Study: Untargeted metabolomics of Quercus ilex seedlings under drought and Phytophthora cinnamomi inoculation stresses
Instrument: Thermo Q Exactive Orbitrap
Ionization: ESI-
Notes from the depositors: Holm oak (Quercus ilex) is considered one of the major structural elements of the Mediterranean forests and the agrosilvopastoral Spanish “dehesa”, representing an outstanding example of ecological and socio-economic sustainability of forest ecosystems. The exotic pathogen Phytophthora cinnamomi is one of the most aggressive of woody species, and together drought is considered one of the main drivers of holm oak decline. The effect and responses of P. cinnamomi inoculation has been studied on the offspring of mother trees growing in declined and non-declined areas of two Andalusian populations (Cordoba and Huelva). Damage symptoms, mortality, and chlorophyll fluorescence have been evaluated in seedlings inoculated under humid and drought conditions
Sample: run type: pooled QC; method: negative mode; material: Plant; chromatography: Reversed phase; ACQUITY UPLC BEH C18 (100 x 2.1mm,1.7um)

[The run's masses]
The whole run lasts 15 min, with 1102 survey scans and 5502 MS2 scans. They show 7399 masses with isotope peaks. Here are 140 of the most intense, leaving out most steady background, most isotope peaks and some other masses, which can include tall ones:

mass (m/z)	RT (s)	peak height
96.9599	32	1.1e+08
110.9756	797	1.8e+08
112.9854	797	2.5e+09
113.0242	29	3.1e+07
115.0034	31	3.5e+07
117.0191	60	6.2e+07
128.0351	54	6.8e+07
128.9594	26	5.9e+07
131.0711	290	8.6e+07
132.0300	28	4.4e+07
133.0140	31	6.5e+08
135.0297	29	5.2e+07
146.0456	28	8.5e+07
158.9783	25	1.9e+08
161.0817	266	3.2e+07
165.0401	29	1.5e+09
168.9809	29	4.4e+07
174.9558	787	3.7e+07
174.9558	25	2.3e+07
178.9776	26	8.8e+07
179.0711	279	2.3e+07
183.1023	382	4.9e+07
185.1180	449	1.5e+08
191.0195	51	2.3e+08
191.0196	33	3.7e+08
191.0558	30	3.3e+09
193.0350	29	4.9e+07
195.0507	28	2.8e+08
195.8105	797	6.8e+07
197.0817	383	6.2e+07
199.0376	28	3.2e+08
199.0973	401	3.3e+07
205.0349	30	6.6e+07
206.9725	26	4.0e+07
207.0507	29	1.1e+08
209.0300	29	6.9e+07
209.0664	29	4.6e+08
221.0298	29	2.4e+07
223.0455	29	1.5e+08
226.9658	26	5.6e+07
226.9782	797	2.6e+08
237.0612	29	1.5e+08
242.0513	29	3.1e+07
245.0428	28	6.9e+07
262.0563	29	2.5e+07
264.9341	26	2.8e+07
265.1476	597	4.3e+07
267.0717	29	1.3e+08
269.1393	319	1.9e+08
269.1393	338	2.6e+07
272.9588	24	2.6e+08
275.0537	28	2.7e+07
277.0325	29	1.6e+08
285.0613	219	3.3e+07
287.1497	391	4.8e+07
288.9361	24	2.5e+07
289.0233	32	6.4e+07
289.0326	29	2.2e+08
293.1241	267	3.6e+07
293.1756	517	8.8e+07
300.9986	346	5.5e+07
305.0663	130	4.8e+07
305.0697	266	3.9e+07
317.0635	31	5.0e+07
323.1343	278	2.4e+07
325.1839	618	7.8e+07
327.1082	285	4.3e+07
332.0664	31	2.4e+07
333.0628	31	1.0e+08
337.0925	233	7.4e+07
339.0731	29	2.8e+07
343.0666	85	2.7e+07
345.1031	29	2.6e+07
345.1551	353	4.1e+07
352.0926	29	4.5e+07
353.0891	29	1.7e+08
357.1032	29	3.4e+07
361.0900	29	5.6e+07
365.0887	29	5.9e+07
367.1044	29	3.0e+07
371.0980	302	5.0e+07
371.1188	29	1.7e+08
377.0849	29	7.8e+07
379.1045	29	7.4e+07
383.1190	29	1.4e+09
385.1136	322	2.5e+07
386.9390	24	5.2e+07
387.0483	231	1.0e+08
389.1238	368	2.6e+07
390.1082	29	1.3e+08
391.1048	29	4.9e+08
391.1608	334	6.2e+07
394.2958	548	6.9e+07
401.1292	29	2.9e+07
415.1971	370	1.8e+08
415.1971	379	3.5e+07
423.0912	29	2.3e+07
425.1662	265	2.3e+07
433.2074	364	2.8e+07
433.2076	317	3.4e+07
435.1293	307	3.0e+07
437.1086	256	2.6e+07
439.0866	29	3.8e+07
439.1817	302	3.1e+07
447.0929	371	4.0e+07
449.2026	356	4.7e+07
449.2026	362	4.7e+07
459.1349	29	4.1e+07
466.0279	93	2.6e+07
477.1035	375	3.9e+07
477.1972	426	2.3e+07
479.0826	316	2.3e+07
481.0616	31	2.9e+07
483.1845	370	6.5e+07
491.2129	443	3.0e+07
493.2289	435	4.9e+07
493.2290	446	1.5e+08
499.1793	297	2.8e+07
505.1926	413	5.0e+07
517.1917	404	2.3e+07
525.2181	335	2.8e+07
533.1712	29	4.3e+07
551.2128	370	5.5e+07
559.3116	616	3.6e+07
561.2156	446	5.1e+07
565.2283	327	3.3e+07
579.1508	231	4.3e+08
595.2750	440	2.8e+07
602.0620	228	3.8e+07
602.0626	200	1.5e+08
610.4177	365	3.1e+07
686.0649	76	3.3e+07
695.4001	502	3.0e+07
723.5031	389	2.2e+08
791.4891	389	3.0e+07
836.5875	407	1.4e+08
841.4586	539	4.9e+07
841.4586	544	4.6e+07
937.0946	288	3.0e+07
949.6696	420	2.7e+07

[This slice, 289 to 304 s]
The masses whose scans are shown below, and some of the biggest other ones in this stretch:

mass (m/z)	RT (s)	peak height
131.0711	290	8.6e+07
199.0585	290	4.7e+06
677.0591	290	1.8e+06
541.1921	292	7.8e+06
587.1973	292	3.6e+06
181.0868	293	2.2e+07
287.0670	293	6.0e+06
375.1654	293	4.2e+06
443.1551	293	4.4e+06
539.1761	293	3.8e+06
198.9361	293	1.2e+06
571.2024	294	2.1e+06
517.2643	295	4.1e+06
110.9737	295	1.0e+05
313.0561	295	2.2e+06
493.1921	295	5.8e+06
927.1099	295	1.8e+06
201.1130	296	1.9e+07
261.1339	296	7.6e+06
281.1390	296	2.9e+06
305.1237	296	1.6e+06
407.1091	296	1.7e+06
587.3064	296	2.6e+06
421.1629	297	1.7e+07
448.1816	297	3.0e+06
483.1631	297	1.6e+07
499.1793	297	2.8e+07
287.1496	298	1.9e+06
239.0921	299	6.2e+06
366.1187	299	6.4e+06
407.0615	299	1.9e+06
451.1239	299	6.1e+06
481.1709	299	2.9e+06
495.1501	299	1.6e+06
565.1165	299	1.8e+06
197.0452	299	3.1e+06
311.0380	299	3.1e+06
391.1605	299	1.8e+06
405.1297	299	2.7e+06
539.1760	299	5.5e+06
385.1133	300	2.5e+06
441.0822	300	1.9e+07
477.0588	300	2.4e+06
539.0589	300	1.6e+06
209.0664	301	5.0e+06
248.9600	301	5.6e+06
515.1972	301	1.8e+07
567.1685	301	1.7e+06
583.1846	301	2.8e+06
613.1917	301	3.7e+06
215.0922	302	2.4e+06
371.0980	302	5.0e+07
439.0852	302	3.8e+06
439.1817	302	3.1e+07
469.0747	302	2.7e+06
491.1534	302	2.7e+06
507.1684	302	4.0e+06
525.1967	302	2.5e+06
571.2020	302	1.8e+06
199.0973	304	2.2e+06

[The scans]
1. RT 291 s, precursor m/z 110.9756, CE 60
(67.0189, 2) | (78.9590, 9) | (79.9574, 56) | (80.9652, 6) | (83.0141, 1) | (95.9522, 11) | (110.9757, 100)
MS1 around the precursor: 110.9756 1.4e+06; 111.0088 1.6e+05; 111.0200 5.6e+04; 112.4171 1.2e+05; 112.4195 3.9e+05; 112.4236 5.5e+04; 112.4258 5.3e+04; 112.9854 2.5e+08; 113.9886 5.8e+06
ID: Probably not a sample metabolite as such: magnesium adduct ion, MgC3H3OS-.

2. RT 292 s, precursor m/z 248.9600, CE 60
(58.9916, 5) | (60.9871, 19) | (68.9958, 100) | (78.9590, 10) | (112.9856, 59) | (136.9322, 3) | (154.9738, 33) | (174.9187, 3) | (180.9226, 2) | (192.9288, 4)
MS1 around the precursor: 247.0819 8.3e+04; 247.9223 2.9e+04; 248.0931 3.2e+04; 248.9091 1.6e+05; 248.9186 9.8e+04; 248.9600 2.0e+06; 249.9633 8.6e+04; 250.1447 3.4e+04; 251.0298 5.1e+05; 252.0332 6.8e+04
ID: Reads as inorganic or metal-containing ion.

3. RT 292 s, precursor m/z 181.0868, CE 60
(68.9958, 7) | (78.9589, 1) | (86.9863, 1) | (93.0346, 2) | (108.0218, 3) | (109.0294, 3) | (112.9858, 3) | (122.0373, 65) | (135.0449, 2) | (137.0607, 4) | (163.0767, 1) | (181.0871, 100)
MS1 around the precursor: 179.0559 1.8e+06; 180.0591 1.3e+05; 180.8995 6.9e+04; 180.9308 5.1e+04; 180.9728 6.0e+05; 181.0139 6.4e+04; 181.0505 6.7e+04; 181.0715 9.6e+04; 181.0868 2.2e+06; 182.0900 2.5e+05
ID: The ion is C10H13O3-. Likely class: Phenols.

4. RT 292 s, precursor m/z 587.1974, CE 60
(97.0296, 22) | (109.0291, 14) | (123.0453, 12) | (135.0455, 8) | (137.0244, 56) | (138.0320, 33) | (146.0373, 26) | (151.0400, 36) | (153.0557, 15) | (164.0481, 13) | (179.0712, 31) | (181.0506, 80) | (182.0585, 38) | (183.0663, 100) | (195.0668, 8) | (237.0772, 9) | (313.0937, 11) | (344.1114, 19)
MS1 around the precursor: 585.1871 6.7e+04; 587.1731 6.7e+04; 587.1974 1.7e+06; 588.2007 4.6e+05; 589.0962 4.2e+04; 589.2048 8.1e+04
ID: Peaks explained: 183.0663 C9H11O4-, 181.0506 C9H9O4-, 151.0400 C8H7O3-, 137.0244 C7H5O3-. The ion is C26H35O15-. Likely class: Lignan glycosides.

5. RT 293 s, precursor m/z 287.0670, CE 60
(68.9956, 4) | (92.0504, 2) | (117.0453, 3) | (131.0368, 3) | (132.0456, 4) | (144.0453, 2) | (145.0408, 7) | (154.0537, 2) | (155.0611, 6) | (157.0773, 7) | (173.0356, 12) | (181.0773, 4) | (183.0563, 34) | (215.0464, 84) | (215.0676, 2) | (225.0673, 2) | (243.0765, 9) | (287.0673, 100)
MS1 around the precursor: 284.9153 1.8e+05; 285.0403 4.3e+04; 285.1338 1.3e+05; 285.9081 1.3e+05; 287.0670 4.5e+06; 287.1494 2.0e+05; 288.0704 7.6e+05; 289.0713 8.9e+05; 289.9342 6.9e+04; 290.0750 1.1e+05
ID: Precursor loses CO2 to 243.0765. Tentative composition C14H11N2O5-.

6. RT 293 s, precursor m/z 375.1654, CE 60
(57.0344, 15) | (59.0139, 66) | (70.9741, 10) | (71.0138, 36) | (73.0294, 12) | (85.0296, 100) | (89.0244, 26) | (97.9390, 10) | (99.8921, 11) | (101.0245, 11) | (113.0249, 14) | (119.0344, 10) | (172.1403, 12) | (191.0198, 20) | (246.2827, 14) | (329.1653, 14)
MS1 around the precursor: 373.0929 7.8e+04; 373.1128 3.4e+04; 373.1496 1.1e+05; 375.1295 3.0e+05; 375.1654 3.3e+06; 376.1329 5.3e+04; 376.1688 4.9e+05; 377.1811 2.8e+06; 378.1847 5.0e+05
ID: Fragment formulas: 89.0244 C3H5O3-, 85.0296 C4H5O2-, 71.0138 C3H3O2-, 59.0139 C2H3O2-. The ion is C17H27O9-.

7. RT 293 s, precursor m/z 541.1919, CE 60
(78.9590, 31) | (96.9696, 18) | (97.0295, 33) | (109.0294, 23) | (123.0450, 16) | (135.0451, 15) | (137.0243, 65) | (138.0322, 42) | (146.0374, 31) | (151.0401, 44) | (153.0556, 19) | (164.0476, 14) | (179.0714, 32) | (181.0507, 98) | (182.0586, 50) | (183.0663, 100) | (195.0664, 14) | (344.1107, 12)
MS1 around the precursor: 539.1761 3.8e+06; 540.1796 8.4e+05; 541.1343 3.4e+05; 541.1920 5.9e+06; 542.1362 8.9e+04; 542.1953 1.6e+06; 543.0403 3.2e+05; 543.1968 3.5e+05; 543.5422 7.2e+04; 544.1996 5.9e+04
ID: Fragment formulas: 183.0663 C9H11O4-, 181.0507 C9H9O4-, 151.0401 C8H7O3-, 137.0243 C7H5O3-. The ion is C25H33O13-.

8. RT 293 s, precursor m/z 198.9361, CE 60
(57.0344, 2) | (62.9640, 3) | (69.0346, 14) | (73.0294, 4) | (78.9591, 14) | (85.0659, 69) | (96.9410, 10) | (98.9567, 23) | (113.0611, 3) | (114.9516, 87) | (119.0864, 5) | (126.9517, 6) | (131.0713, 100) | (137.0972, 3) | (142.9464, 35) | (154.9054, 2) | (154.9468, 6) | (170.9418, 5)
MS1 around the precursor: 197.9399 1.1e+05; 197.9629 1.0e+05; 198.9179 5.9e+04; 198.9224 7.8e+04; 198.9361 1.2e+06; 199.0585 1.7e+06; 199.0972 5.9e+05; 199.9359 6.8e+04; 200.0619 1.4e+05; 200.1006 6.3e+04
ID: Reads as inorganic or metal-containing ion. The spectrum may be mixed.

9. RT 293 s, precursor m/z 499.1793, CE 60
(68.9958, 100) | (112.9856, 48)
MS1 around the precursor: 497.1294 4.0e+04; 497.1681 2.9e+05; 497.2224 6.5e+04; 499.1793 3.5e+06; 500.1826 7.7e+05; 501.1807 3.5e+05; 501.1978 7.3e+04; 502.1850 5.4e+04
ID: The ion is C21H32NaO12-. This ion alone may not settle the call.

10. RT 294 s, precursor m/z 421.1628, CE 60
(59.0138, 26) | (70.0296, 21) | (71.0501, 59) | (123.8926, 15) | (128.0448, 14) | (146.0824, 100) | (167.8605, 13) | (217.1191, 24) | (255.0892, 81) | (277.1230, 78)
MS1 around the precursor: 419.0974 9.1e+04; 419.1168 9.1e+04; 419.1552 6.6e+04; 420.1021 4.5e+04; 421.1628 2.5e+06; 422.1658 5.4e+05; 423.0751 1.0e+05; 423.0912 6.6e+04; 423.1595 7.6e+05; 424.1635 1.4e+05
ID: Fragments with one fitting formula: 146.0824 C6H12NO3-, 71.0501 C4H7O-, 70.0296 C3H4NO-, 59.0138 C2H3O2-.

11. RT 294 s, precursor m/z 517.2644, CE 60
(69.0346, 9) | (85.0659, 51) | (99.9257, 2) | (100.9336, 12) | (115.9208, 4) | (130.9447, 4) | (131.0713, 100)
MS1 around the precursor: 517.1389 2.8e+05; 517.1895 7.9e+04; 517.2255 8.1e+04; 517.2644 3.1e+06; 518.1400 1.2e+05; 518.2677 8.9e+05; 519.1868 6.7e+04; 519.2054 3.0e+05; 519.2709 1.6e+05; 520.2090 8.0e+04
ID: Best formula C25H42O11 as [M-H]-; not identified further.

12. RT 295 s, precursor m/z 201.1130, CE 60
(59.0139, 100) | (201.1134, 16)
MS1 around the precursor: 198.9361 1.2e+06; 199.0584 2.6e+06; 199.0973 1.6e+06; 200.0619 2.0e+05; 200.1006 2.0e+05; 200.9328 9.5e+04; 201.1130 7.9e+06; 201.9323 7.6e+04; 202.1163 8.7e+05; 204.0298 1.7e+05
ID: Ion C10H17O4-, likely [M-H]- of C10H18O4; structure open.

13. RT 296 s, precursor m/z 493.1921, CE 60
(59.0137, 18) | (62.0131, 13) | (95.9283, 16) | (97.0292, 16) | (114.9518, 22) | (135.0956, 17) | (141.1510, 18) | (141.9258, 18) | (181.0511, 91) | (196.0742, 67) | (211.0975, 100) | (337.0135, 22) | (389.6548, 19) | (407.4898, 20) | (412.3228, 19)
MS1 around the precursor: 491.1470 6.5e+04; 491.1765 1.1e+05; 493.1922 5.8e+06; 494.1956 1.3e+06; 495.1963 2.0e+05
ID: Fragments with one fitting formula: 97.0292 C5H5O2-, 59.0137 C2H3O2-. Formula candidates: C21H33O13- 0.79.

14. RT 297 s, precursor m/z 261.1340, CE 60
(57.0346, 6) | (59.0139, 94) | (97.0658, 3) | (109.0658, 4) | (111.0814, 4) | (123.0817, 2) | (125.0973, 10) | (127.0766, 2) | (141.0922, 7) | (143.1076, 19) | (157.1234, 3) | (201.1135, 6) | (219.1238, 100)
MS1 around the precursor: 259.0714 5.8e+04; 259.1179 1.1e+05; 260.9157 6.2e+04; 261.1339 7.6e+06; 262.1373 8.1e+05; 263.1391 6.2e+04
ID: Ion C12H21O6-, likely [M-H]- of C12H22O6; structure open.

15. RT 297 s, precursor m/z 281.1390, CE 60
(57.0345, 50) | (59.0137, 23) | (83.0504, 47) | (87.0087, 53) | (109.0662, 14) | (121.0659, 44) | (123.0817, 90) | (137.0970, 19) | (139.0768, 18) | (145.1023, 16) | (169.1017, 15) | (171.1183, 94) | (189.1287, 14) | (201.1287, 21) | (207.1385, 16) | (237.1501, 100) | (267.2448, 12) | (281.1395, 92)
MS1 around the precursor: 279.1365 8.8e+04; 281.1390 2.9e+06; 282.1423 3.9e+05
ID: Ion C15H21O5-, likely [M-H]- of C15H22O5; structure open. Likely class: Prenol lipids.
Ranked candidates for C15H22O5 [M-H]-:
- 43% CC(C=CC1(O)C2(C)COC1(C)CC(O)C2)=CC(=O)O
- 9% CC(C=CC1CC2(CO2)CC(CC(=O)O)O1)=CCCO
- 48% none of these

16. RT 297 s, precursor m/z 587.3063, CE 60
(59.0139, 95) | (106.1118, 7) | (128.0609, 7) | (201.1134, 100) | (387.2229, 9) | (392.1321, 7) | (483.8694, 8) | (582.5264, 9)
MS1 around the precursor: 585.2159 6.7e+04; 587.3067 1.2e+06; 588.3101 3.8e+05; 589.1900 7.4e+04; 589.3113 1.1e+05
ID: Fragments: 201.1134 C10H17O4-, 59.0139 C2H3O2-. Tentative composition C29H47O12-.

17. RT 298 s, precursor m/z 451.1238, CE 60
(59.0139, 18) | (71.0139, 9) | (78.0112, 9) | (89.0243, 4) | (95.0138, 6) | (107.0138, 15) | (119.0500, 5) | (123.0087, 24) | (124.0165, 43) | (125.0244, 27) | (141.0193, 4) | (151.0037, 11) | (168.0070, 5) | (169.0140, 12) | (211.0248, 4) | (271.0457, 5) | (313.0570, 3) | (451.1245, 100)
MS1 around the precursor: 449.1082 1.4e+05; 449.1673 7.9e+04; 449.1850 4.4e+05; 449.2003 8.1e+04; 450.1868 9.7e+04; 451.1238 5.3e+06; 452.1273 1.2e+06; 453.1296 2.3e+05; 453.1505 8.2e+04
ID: [M-H]- of C21H24O11; a weak lead is 6'-O-Galloylsalidroside, O=C(OCC1OC(OCCc2ccc(O)cc2)C(O)C(O)C1O)c1cc(O)c(O)c(O)c1 or something close to it.

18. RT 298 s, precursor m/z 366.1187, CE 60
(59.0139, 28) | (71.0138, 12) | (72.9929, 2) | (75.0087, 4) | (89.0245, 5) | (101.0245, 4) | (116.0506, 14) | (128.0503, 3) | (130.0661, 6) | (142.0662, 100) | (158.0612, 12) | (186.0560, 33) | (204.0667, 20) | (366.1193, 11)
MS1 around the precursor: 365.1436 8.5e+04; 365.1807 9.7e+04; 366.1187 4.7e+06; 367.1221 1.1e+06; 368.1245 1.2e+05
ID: Ion C17H20NO8-, likely [M-H]- of C17H21NO8; structure open. Likely class: Indoles and derivatives.
Ranked candidates for C17H21NO8 [M-H]-:
- 22% O=C(O)C(Cc1c[nH]c2ccccc12)OC1OC(CO)C(O)C(O)C1O (in silico)
- 5% O=C(OC1OC(CO)C(O)C(O)C1O)C(O)Cc1cc2ccccc2[nH]1
- 73% none of these

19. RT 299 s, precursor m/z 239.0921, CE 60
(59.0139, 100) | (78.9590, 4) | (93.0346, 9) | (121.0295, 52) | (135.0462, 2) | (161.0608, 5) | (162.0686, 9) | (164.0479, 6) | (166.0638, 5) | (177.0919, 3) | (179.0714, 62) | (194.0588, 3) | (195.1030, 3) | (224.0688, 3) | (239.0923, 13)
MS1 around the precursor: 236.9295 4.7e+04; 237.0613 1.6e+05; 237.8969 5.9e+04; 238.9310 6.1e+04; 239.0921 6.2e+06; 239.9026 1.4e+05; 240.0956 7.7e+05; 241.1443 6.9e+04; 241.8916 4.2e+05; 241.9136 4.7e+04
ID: Fragment formulas: 179.0714 C10H11O3-, 59.0139 C2H3O2-. The ion is C12H15O5-.

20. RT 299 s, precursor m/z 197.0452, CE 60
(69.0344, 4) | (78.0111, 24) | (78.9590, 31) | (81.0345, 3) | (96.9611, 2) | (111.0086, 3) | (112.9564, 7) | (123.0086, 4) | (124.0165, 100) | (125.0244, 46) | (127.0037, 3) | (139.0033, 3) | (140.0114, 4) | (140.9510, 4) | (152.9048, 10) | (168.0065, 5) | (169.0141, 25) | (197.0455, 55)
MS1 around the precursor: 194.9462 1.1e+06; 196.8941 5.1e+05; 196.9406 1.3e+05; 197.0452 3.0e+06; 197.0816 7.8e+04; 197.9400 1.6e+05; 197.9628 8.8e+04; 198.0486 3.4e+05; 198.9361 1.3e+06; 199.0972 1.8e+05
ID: The ion is C9H9O5-. Likely class: Benzene and substituted derivatives.

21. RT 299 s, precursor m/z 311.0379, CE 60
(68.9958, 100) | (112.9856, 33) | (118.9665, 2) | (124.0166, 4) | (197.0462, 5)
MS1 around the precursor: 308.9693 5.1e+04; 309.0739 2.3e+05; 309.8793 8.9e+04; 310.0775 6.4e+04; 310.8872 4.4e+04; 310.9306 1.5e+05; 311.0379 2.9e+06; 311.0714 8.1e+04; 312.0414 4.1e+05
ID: Ethyl gallate, CCOC(=O)c1cc(O)c(O)c(O)c1; C9H10O5, [M+CF3COO]-. No standard was run. Likely class: Benzene and substituted derivatives. This ion alone may not settle the call.

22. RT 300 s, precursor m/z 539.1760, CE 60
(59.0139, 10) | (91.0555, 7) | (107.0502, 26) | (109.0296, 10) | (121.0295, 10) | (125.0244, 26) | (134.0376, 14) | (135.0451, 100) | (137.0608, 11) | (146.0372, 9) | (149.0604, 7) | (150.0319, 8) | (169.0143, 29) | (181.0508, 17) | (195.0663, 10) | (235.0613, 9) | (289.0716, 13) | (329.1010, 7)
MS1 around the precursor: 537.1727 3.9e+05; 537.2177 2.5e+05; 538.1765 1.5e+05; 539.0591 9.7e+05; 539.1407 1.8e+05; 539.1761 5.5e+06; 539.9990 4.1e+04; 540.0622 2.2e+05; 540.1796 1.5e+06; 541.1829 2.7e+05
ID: Ion C25H31O13-, likely [M-H]- of C25H32O13; structure open.

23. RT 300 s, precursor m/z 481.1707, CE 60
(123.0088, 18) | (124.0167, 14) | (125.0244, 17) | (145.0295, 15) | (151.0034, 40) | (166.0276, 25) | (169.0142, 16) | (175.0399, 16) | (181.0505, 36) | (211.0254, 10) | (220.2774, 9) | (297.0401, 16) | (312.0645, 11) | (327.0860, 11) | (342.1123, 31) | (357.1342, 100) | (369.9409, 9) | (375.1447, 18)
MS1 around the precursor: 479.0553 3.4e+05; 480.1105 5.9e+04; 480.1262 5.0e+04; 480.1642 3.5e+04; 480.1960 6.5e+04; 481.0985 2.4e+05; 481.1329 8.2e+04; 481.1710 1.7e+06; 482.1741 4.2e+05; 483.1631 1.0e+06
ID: Tentative composition C23H29O11-.

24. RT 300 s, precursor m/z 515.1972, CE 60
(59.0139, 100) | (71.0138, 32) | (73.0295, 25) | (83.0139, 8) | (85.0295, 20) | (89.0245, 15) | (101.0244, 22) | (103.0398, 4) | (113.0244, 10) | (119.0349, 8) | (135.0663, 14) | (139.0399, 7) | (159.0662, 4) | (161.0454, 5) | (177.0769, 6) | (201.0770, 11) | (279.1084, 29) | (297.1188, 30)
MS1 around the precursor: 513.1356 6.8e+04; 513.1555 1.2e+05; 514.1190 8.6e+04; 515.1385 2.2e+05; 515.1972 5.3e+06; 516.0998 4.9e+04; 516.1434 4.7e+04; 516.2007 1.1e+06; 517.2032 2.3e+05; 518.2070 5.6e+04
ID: Fragment formulas: 71.0138 C3H3O2-, 59.0139 C2H3O2-. The ion is C20H35O15-.

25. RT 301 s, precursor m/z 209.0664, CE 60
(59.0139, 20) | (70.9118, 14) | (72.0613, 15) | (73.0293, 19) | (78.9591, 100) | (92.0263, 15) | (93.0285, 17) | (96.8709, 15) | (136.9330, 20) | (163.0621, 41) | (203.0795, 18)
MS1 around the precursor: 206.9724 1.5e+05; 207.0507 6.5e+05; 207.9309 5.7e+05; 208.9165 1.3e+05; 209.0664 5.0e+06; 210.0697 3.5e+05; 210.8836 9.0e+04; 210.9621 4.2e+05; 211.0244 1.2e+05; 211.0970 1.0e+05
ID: Precursor loses CH2O2 to 163.0621. Fragment formulas: 163.0621 C6H11O5-, 73.0293 C3H5O2-, 59.0139 C2H3O2-. The ion is C7H13O7-. Some main peaks are unassigned, so the spectrum may be mixed.

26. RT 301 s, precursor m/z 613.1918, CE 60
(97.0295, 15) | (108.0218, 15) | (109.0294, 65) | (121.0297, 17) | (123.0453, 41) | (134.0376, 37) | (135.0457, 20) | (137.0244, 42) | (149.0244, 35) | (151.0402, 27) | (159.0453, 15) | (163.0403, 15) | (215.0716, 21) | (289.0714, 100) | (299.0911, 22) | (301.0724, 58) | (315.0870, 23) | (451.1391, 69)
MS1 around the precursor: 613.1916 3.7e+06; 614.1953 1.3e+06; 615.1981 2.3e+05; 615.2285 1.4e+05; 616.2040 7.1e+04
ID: Ion C31H33O13-, likely [M-H]- of C31H34O13; structure open.

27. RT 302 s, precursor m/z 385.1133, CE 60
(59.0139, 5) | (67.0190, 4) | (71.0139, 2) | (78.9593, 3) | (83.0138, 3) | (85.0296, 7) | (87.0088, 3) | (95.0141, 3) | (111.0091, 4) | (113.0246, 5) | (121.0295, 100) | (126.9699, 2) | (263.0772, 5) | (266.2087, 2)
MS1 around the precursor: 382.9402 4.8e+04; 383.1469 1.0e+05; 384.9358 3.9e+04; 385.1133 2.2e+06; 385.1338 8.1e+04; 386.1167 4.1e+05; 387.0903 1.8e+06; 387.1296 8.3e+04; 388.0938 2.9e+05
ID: Fragments: 263.0772 C10H15O8-, 121.0295 C7H5O2-, 113.0246 C5H5O3-, 85.0296 C4H5O2-. [M-H]- of C17H22O10; a weak lead is COC1C(C(=O)O)OC(OCC(O)COC(=O)c2ccccc2)C(O)C1O or something close to it. Likely class: Organooxygen compounds.

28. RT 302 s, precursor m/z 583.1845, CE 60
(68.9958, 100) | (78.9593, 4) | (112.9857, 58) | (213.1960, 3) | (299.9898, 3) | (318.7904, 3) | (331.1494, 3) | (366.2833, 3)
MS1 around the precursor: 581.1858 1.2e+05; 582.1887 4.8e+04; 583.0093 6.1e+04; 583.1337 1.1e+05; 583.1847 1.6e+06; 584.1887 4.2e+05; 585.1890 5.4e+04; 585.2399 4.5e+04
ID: Tentative composition C21H36NaO17-. This ion alone may not settle the call.

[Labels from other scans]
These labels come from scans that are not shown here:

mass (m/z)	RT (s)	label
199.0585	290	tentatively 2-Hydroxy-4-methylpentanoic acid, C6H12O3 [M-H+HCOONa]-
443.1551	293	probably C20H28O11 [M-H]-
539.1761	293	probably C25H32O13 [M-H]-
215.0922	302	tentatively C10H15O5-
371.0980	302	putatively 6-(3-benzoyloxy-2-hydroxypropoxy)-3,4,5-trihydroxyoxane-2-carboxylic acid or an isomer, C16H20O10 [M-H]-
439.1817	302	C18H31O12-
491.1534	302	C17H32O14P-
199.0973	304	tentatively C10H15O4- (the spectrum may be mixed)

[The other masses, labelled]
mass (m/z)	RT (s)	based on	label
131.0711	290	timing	probably [M-H]- of the molecule that gives 199.0585 (tentatively 2-Hydroxy-4-methylpentanoic acid)
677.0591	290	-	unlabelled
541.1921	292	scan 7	C25H33O13-
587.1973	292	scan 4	C26H35O15-
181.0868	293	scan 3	C10H13O3-
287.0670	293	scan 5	tentatively C14H11N2O5-
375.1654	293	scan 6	C17H27O9-
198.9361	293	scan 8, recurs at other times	probably an inorganic or metal-containing ion (perhaps background, or a peak's tail)
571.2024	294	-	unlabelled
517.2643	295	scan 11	probably C25H42O11 [M-H]-
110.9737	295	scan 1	probably a magnesium adduct ion
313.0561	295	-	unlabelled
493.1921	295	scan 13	unlabelled
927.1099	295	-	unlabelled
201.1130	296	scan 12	probably C10H18O4 [M-H]-
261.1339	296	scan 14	probably C12H22O6 [M-H]-
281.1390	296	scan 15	probably C15H22O5 [M-H]-
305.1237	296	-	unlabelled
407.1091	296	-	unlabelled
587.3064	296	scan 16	tentatively C29H47O12-
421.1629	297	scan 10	unlabelled
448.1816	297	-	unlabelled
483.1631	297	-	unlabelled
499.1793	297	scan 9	probably C21H32NaO12-
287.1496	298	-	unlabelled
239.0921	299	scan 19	C12H15O5-
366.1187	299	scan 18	probably C17H21NO8 [M-H]-
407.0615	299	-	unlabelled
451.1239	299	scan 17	tentatively 6'-O-Galloylsalidroside or an isomer, C21H24O11 [M-H]-
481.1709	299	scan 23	tentatively C23H29O11-
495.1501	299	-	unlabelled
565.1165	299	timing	probably [M+CF3COO]- of the molecule that gives 451.1239 (tentatively 6'-O-Galloylsalidroside or an isomer)
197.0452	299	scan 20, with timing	probably [M-H]- of the molecule that gives 311.0380 (likely Ethyl gallate)
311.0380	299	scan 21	likely Ethyl gallate, C9H10O5 [M+CF3COO]-
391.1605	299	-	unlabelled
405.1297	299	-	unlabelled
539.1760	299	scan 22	probably C25H32O13 [M-H]-
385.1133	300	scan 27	tentatively COC1C(C(=O)O)OC(OCC(O)COC(=O)c2ccccc2)C(O)C1O or an isomer, C17H22O10 [M-H]-
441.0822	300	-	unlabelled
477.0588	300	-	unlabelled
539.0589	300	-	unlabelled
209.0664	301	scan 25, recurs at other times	probably C7H13O7- (the spectrum may be mixed) (perhaps background, or a peak's tail)
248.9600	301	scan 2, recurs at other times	probably an inorganic or metal-containing ion (perhaps background, or a peak's tail)
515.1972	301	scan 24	C20H35O15-
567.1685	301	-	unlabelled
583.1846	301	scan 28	tentatively C21H36NaO17-
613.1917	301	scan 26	probably C31H34O13 [M-H]-
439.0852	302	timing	probably [M-H+HCOONa]- of the molecule that gives 371.0980 (C16H20O10)
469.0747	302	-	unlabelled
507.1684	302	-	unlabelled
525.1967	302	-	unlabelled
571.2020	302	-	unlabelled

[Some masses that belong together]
- At 290 s, 2 masses probably come from one molecule, tentatively 2-Hydroxy-4-methylpentanoic acid (C6H12O3): 199.0585 [M-H+HCOONa]- and 131.0711 [M-H]-.
- At 299 s, 2 masses probably come from one molecule, tentatively 6'-O-Galloylsalidroside or an isomer (C21H24O11): 451.1239 [M-H]- and 565.1165 [M+CF3COO]-.
- At 299 s, 2 masses probably come from one molecule, likely Ethyl gallate (C9H10O5): 311.0380 [M+CF3COO]- and 197.0452 [M-H]-.
- At 302 s, 2 masses probably come from one molecule, putatively 6-(3-benzoyloxy-2-hydroxypropoxy)-3,4,5-trihydroxyoxane-2-carboxylic acid or an isomer (C16H20O10): 371.0980 [M-H]- and 439.0852 [M-H+HCOONa]-.